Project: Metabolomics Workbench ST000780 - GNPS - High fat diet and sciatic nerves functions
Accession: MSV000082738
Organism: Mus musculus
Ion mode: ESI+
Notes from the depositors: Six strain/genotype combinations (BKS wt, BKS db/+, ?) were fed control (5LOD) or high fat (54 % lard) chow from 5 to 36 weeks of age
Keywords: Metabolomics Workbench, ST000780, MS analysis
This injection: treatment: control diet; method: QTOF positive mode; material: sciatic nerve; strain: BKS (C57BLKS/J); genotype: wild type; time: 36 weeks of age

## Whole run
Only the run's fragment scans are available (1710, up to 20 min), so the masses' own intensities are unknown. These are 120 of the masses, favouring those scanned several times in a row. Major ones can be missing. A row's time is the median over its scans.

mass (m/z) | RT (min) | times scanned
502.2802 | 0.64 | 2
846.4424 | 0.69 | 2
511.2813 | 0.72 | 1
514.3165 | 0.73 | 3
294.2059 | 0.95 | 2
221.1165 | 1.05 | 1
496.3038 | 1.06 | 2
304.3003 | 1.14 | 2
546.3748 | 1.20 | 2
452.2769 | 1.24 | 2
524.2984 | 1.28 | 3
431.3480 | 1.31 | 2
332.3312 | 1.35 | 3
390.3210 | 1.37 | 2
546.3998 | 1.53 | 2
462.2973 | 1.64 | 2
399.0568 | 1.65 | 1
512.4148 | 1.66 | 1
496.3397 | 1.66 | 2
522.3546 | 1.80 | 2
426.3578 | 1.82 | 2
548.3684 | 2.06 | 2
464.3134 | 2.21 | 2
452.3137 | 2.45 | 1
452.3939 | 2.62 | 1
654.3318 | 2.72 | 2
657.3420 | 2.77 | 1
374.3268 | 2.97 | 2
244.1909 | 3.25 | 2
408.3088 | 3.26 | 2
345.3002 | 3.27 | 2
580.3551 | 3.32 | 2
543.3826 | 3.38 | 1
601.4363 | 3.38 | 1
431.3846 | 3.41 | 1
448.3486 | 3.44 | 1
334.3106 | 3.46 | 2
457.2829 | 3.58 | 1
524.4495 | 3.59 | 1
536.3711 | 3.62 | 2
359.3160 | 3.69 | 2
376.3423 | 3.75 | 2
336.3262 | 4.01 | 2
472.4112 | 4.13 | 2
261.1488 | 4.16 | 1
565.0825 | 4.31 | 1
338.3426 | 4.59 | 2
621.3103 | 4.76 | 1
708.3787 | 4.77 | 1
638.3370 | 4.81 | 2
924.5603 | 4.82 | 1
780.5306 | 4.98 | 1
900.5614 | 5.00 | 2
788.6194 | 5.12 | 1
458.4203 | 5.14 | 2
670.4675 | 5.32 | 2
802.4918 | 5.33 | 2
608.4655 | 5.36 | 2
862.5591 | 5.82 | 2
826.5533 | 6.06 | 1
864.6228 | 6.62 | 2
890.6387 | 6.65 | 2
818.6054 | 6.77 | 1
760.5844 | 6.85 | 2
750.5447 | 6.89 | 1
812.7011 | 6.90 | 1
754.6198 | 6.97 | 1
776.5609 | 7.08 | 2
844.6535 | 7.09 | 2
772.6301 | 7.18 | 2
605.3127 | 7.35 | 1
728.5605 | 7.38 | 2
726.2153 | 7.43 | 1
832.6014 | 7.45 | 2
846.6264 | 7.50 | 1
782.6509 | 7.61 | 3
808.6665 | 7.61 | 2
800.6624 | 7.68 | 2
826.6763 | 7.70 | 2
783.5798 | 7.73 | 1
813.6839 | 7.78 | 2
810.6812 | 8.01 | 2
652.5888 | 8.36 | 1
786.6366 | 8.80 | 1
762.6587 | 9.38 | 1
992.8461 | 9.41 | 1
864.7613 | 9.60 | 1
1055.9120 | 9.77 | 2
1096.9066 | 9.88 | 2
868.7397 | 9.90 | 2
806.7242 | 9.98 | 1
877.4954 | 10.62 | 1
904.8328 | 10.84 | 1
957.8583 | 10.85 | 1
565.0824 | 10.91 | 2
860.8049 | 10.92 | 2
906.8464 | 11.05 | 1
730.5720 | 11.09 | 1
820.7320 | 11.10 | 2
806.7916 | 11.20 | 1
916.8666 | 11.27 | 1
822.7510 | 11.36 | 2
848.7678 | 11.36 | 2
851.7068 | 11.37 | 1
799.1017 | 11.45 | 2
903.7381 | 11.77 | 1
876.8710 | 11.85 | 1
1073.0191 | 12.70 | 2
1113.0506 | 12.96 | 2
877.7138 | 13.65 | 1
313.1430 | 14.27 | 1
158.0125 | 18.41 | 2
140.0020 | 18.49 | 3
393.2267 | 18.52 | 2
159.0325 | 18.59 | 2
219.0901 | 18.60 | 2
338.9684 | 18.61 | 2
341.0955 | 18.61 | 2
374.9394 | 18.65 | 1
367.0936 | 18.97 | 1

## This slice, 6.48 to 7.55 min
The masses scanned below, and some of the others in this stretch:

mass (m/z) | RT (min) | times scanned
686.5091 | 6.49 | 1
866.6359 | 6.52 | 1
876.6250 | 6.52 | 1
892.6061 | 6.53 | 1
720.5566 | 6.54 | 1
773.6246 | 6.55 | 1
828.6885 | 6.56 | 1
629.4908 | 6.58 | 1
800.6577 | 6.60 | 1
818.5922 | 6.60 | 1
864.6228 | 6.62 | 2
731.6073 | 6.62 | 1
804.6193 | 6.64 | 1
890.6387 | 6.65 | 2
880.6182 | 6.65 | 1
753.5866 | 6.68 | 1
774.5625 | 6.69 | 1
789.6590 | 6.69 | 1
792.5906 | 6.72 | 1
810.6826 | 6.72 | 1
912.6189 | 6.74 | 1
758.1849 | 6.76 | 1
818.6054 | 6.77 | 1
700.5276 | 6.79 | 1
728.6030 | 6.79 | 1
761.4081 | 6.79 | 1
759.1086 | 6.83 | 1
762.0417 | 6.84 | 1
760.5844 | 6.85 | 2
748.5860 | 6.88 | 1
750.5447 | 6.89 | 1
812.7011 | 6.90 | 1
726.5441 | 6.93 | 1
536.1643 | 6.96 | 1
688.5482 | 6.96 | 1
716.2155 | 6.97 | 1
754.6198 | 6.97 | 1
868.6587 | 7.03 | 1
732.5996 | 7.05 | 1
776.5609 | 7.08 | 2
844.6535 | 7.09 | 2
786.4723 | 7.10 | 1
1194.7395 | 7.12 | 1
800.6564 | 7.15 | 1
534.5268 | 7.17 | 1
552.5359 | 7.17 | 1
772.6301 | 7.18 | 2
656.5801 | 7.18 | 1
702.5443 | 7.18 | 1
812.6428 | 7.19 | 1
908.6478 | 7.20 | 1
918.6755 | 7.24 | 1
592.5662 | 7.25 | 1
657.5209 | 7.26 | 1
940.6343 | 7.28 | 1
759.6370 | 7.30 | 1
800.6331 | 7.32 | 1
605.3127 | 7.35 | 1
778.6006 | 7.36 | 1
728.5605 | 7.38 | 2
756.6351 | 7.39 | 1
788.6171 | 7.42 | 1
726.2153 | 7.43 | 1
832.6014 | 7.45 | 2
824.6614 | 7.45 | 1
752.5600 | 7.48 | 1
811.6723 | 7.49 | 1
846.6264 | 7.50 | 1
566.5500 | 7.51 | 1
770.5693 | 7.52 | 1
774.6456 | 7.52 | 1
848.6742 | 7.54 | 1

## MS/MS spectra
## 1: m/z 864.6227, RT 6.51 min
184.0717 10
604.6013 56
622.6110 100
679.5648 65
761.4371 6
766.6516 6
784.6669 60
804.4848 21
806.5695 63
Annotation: Assigned ions: 784.6669 C46H90NO8+, 679.5648 C45H75O4+, 622.6110 C40H80NO3+, 604.6013 C40H78NO2+. C46H90NO11S+; most likely C46H89NO11S as [M+H]+. No structure assigned. Likely class: Sphingolipids.

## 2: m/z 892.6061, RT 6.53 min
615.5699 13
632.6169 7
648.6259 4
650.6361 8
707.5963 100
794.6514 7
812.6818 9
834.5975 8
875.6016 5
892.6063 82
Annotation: Peaks explained: 834.5975 C48H85NO8P+, 615.5699 C41H75O3+. phosphatidylserine; PS 44:6; C50H86NO10P; [M+H]+.

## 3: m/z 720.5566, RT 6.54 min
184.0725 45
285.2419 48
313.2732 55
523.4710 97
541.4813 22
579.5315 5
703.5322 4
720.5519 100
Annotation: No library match. Tentative formulas, best first: C39H79NO8P+ 0.35.

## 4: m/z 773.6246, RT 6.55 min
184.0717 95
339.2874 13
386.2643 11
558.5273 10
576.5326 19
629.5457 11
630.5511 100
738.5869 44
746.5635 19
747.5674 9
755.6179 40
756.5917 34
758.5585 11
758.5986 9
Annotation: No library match. No confident formula. Precursor loses H2O to 755.6179, H2O + NH3 to 738.5869.

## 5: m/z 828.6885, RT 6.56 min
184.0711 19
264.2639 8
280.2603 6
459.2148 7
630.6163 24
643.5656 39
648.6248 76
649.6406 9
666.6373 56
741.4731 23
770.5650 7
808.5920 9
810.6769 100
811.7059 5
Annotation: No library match. No confident formula. Precursor loses H2O to 810.6769, C6H10O5 to 666.6373, C6H12O6 to 648.6248.

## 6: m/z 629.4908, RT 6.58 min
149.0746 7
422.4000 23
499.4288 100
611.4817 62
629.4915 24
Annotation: Fragments: 611.4817 C35H67N2O4S+, 422.4000 C27H52NO2+, 149.0746 C5H13N2OS+. C35H69N2O5S+; most likely C35H68N2O5S as [M+H]+. No structure assigned.
Chance of each structure for C35H68N2O5S [M+H]+:
11% CCCCCCCCCCCCCCCCCCCCCCCC(=O)SCCNC(=O)CCNC(=O)C(O)C(C)(C)CO (in silico)
89% other

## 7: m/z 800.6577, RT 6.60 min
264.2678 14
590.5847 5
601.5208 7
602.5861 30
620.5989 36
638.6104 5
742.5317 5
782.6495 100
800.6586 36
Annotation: Fragments: 782.6495 C46H88NO8+, 620.5989 C40H78NO3+. Composition C46H90NO9+; not identified further. Likely class: Fatty Acyls.

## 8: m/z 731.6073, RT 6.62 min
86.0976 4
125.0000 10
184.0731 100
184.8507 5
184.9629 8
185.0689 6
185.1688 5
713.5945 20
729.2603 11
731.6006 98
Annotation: Fragment formulas: 713.5945 C41H82N2O5P+, 184.0731 C5H15NO4P+. sphingomyelin; SM 36:1;O2; C41H83N2O6P; [M+H]+.

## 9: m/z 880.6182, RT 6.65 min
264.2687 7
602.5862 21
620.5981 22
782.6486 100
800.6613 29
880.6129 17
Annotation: Assigned ions: 800.6613 C46H90NO9+, 782.6486 C46H88NO8+. C46H90NO12S+; most likely C46H89NO12S as [M+H]+. No structure assigned. Likely class: Sphingolipids.

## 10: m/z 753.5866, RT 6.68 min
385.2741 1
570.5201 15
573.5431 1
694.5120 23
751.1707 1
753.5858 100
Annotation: Appears at about the same time as scan 8, and together they fit one molecule, C41H83N2O6P, as [M+H]+ there and [M+Na]+ here. Lipid SM 36:1;O2 (C41H83N2O6P, [M+Na]+); chains and positions are not fixed.

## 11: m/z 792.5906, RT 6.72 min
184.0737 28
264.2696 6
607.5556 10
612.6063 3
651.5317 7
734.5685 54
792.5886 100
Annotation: Peaks explained: 264.2696 C18H34N+, 184.0737 C5H15NO4P+. ether phosphatidylcholine; PC O-38:6; C46H82NO7P; [M+H]+.

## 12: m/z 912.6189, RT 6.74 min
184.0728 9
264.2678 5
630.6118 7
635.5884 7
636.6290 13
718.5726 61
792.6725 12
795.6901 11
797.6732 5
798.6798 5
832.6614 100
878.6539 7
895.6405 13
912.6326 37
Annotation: Assigned ions: 832.6614 C48H91NNaO8+, 792.6725 C46H91NNaO7+, 636.6290 C41H82NO3+. Probably SHexCer 42:2;O2, C48H91NO11S, as [M+Na]+.

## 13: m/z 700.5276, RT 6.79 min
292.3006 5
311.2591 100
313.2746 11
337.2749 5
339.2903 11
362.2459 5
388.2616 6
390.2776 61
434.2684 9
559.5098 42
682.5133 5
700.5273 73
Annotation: Assigned ions: 390.2776 C20H41NO4P+, 311.2591 C19H35O3+. C39H75NO7P+; most likely C39H74NO7P as [M+H]+. No structure assigned. Likely class: Glycerophospholipids.

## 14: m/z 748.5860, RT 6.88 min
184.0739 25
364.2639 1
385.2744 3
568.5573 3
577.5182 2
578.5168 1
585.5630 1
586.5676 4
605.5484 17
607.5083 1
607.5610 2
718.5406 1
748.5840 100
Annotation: Assigned ions: 605.5484 C39H73O4+, 585.5630 C40H73O2+, 577.5182 C37H69O4+, 184.0739 C5H15NO4P+. Formula only (level 4): ion C41H83NO8P+; adduct uncertain.

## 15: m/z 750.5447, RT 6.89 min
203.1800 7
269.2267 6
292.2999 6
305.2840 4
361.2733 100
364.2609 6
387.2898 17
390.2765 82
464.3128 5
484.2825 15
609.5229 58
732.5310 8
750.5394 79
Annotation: Fragment formulas: 390.2765 C20H41NO4P+, 387.2898 C25H39O3+, 361.2733 C23H37O3+. C43H77NO7P+; most likely C43H76NO7P as [M+H]+. No structure assigned. Likely class: Glycerophospholipids.

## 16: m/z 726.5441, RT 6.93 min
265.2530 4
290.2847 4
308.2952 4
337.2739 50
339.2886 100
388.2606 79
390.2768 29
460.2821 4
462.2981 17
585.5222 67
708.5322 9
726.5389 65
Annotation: Peaks explained: 585.5222 C39H69O3+, 388.2606 C20H39NO4P+, 339.2886 C21H39O3+, 337.2739 C21H37O3+. C41H77NO7P+; most likely C41H76NO7P as [M+H]+. No structure assigned. Likely class: Glycerophospholipids.

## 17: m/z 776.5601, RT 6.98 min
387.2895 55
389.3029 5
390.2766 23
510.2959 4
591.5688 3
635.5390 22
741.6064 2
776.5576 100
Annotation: Assigned ions: 591.5688 C39H75O3+, 510.2959 C27H45NO6P+, 390.2766 C20H41NO4P+, 387.2895 C25H39O3+. C45H79NO7P+; most likely C45H78NO7P as [M+H]+. No structure assigned. Likely class: Glycerophospholipids.

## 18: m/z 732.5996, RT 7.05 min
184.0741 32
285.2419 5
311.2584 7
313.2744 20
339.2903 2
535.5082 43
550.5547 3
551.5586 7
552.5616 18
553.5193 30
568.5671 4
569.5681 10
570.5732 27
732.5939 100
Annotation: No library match. Tentative formulas, best first: C41H82NO9+ 0.65. Top candidate: [M+H]+ of C41H81NO9. Under C41H82NO9+: assigned product ions: 553.5193 C35H69O4+, 535.5082 C35H67O3+.

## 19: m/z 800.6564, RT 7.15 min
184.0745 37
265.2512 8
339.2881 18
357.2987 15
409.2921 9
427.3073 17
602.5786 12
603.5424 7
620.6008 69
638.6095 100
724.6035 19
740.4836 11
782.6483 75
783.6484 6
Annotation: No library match. No confident formula. Precursor loses H2O to 782.6483, C6H10O5 to 638.6095.

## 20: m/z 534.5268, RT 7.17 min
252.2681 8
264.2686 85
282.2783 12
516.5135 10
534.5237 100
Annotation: Assigned product ions: 282.2783 C18H36NO+, 264.2686 C18H34N+. Composition C35H68NO2+; not identified further. Likely class: Sphingolipids.

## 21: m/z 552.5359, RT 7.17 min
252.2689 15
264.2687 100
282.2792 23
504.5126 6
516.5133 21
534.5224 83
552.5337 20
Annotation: Peaks explained: 534.5224 C35H68NO2+, 282.2792 C18H36NO+, 264.2687 C18H34N+. Fragments are those of a ceramide. Mass fits Cer 18:1;O2/17:0, C35H69NO3, as [M+H]+.

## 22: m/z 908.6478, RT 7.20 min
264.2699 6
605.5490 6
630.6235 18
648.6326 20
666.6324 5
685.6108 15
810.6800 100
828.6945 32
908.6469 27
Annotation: Assigned product ions: 828.6945 C48H94NO9+, 810.6800 C48H92NO8+, 648.6326 C42H82NO3+, 630.6235 C42H80NO2+. C48H94NO12S+; most likely C48H93NO12S as [M+H]+. No structure assigned. Likely class: Sphingolipids.

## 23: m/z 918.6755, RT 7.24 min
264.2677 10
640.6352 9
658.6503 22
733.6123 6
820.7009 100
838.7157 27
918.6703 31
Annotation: C50H96NO11S+; most likely C50H95NO11S as [M+H]+. No structure assigned. This scan alone may not settle the call.

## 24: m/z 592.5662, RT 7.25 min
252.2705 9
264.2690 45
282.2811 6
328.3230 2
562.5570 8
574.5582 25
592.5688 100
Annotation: [M+H]+ of Cer 18:1;O2/20:1, C38H73NO3 (rule-based lipid annotation).

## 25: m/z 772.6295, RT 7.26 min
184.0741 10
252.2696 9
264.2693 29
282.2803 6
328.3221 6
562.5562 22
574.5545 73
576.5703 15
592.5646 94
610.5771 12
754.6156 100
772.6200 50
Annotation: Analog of HexCer 35:1;O2; mass difference +58.0419, +C3H6O. Formula C44H85NO9, [M+H]+. The link is tentative.

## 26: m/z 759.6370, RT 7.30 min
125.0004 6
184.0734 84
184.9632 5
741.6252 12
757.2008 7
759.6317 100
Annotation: Fragments: 741.6252 C43H86N2O5P+, 184.0734 C5H15NO4P+, 125.0004 C2H6O4P+. [M+H]+ of SM 38:1;O2, C43H87N2O6P (rule-based lipid annotation).

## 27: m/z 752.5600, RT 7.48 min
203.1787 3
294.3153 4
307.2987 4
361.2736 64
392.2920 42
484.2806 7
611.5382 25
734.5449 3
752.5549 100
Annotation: Fragments: 392.2920 C20H43NO4P+, 361.2736 C23H37O3+. Lipid PE O-38:5 (C43H78NO7P, [M+H]+); chains and positions are not fixed.

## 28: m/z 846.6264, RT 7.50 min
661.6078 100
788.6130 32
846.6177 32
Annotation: C46H89NO10P+; most likely C46H88NO10P as [M+H]+. No structure assigned. Likely class: Glycerophospholipids.

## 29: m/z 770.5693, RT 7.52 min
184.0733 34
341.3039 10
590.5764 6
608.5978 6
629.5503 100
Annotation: Fragment formulas: 629.5503 C41H73O4+, 184.0733 C5H15NO4P+. Composition C43H81NO8P+; not identified further. Likely class: Glycerophospholipids.

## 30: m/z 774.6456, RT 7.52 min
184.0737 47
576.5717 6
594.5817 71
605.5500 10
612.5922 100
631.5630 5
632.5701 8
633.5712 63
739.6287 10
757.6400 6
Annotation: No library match. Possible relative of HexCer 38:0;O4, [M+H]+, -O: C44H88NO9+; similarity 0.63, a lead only. No confident formula. Precursor loses C6H10O5 to 612.5922, C6H12O6 to 594.5817.

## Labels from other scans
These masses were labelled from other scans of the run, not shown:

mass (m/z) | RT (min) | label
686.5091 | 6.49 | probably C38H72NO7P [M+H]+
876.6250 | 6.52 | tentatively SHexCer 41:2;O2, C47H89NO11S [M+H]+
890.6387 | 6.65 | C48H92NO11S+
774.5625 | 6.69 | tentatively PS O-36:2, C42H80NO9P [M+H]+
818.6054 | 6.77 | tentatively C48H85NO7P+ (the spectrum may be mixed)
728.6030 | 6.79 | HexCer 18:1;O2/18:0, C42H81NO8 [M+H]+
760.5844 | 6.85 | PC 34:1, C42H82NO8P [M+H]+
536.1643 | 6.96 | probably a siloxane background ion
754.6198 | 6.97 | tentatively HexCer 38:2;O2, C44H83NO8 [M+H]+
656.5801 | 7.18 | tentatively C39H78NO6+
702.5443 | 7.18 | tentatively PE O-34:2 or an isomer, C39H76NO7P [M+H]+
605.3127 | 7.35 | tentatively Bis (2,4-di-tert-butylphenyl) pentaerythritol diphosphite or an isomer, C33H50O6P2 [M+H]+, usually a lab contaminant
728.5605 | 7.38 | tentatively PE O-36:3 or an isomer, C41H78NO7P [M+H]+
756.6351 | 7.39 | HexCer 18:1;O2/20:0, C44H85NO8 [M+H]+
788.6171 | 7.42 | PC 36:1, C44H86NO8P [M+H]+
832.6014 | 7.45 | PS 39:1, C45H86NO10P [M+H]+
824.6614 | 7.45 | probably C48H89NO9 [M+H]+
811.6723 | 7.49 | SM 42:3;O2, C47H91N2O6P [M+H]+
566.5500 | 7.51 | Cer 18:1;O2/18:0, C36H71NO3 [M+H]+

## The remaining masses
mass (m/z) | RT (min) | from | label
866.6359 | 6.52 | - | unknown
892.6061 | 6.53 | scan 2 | PS 44:6, C50H86NO10P [M+H]+
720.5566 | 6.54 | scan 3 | unknown
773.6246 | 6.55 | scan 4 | unknown
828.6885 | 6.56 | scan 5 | unknown
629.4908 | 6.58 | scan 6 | probably C35H68N2O5S [M+H]+
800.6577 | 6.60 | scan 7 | C46H90NO9+
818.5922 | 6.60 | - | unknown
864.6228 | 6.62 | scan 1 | probably C46H89NO11S [M+H]+
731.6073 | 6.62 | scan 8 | SM 36:1;O2, C41H83N2O6P [M+H]+
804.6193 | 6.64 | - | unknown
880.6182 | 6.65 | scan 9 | probably C46H89NO12S [M+H]+
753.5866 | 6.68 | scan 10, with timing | probably [M+Na]+ of the molecule that gives 731.6073 (SM 36:1;O2)
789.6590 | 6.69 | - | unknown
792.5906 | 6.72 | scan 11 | PC O-38:6, C46H82NO7P [M+H]+
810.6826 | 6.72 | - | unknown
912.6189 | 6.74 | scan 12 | likely SHexCer 42:2;O2, C48H91NO11S [M+Na]+
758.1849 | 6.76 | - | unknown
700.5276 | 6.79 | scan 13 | probably C39H74NO7P [M+H]+
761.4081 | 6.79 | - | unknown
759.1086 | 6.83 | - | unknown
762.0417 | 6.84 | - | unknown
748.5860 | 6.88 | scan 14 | C41H83NO8P+
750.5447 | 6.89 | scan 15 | probably C43H76NO7P [M+H]+
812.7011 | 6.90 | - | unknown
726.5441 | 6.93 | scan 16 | probably C41H76NO7P [M+H]+
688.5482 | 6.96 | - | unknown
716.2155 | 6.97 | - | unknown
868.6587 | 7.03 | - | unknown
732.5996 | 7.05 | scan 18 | unknown
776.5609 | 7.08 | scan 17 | probably C45H78NO7P [M+H]+
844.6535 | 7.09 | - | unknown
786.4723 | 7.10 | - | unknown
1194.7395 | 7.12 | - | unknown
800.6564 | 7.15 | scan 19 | unknown
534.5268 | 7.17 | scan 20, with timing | probably [M+H-H2O]+ of the molecule that gives 552.5359 (Cer 18:1;O2/17:0)
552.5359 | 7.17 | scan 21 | Cer 18:1;O2/17:0, C35H69NO3 [M+H]+
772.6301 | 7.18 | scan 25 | probably C44H85NO9 [M+H]+
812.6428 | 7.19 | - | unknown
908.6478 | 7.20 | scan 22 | probably C48H93NO12S [M+H]+
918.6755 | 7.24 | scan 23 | probably C50H95NO11S [M+H]+
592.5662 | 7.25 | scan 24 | Cer 18:1;O2/20:1, C38H73NO3 [M+H]+
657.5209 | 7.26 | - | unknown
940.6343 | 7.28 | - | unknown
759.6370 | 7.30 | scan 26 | SM 38:1;O2, C43H87N2O6P [M+H]+
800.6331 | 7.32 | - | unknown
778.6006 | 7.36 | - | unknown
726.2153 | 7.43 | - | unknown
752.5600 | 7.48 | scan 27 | PE O-38:5, C43H78NO7P [M+H]+
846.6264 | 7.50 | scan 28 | probably C46H88NO10P [M+H]+
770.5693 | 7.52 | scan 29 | C43H81NO8P+
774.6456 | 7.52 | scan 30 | unknown
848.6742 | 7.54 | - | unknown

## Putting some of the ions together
- At 6.62 min, 2 masses probably come from one molecule, SM 36:1;O2 (C41H83N2O6P): 731.6073 [M+H]+ and 753.5866 [M+Na]+.
- At 7.17 min, 2 masses probably come from one molecule, Cer 18:1;O2/17:0 (C35H69NO3): 552.5359 [M+H]+ and 534.5268 [M+H-H2O]+.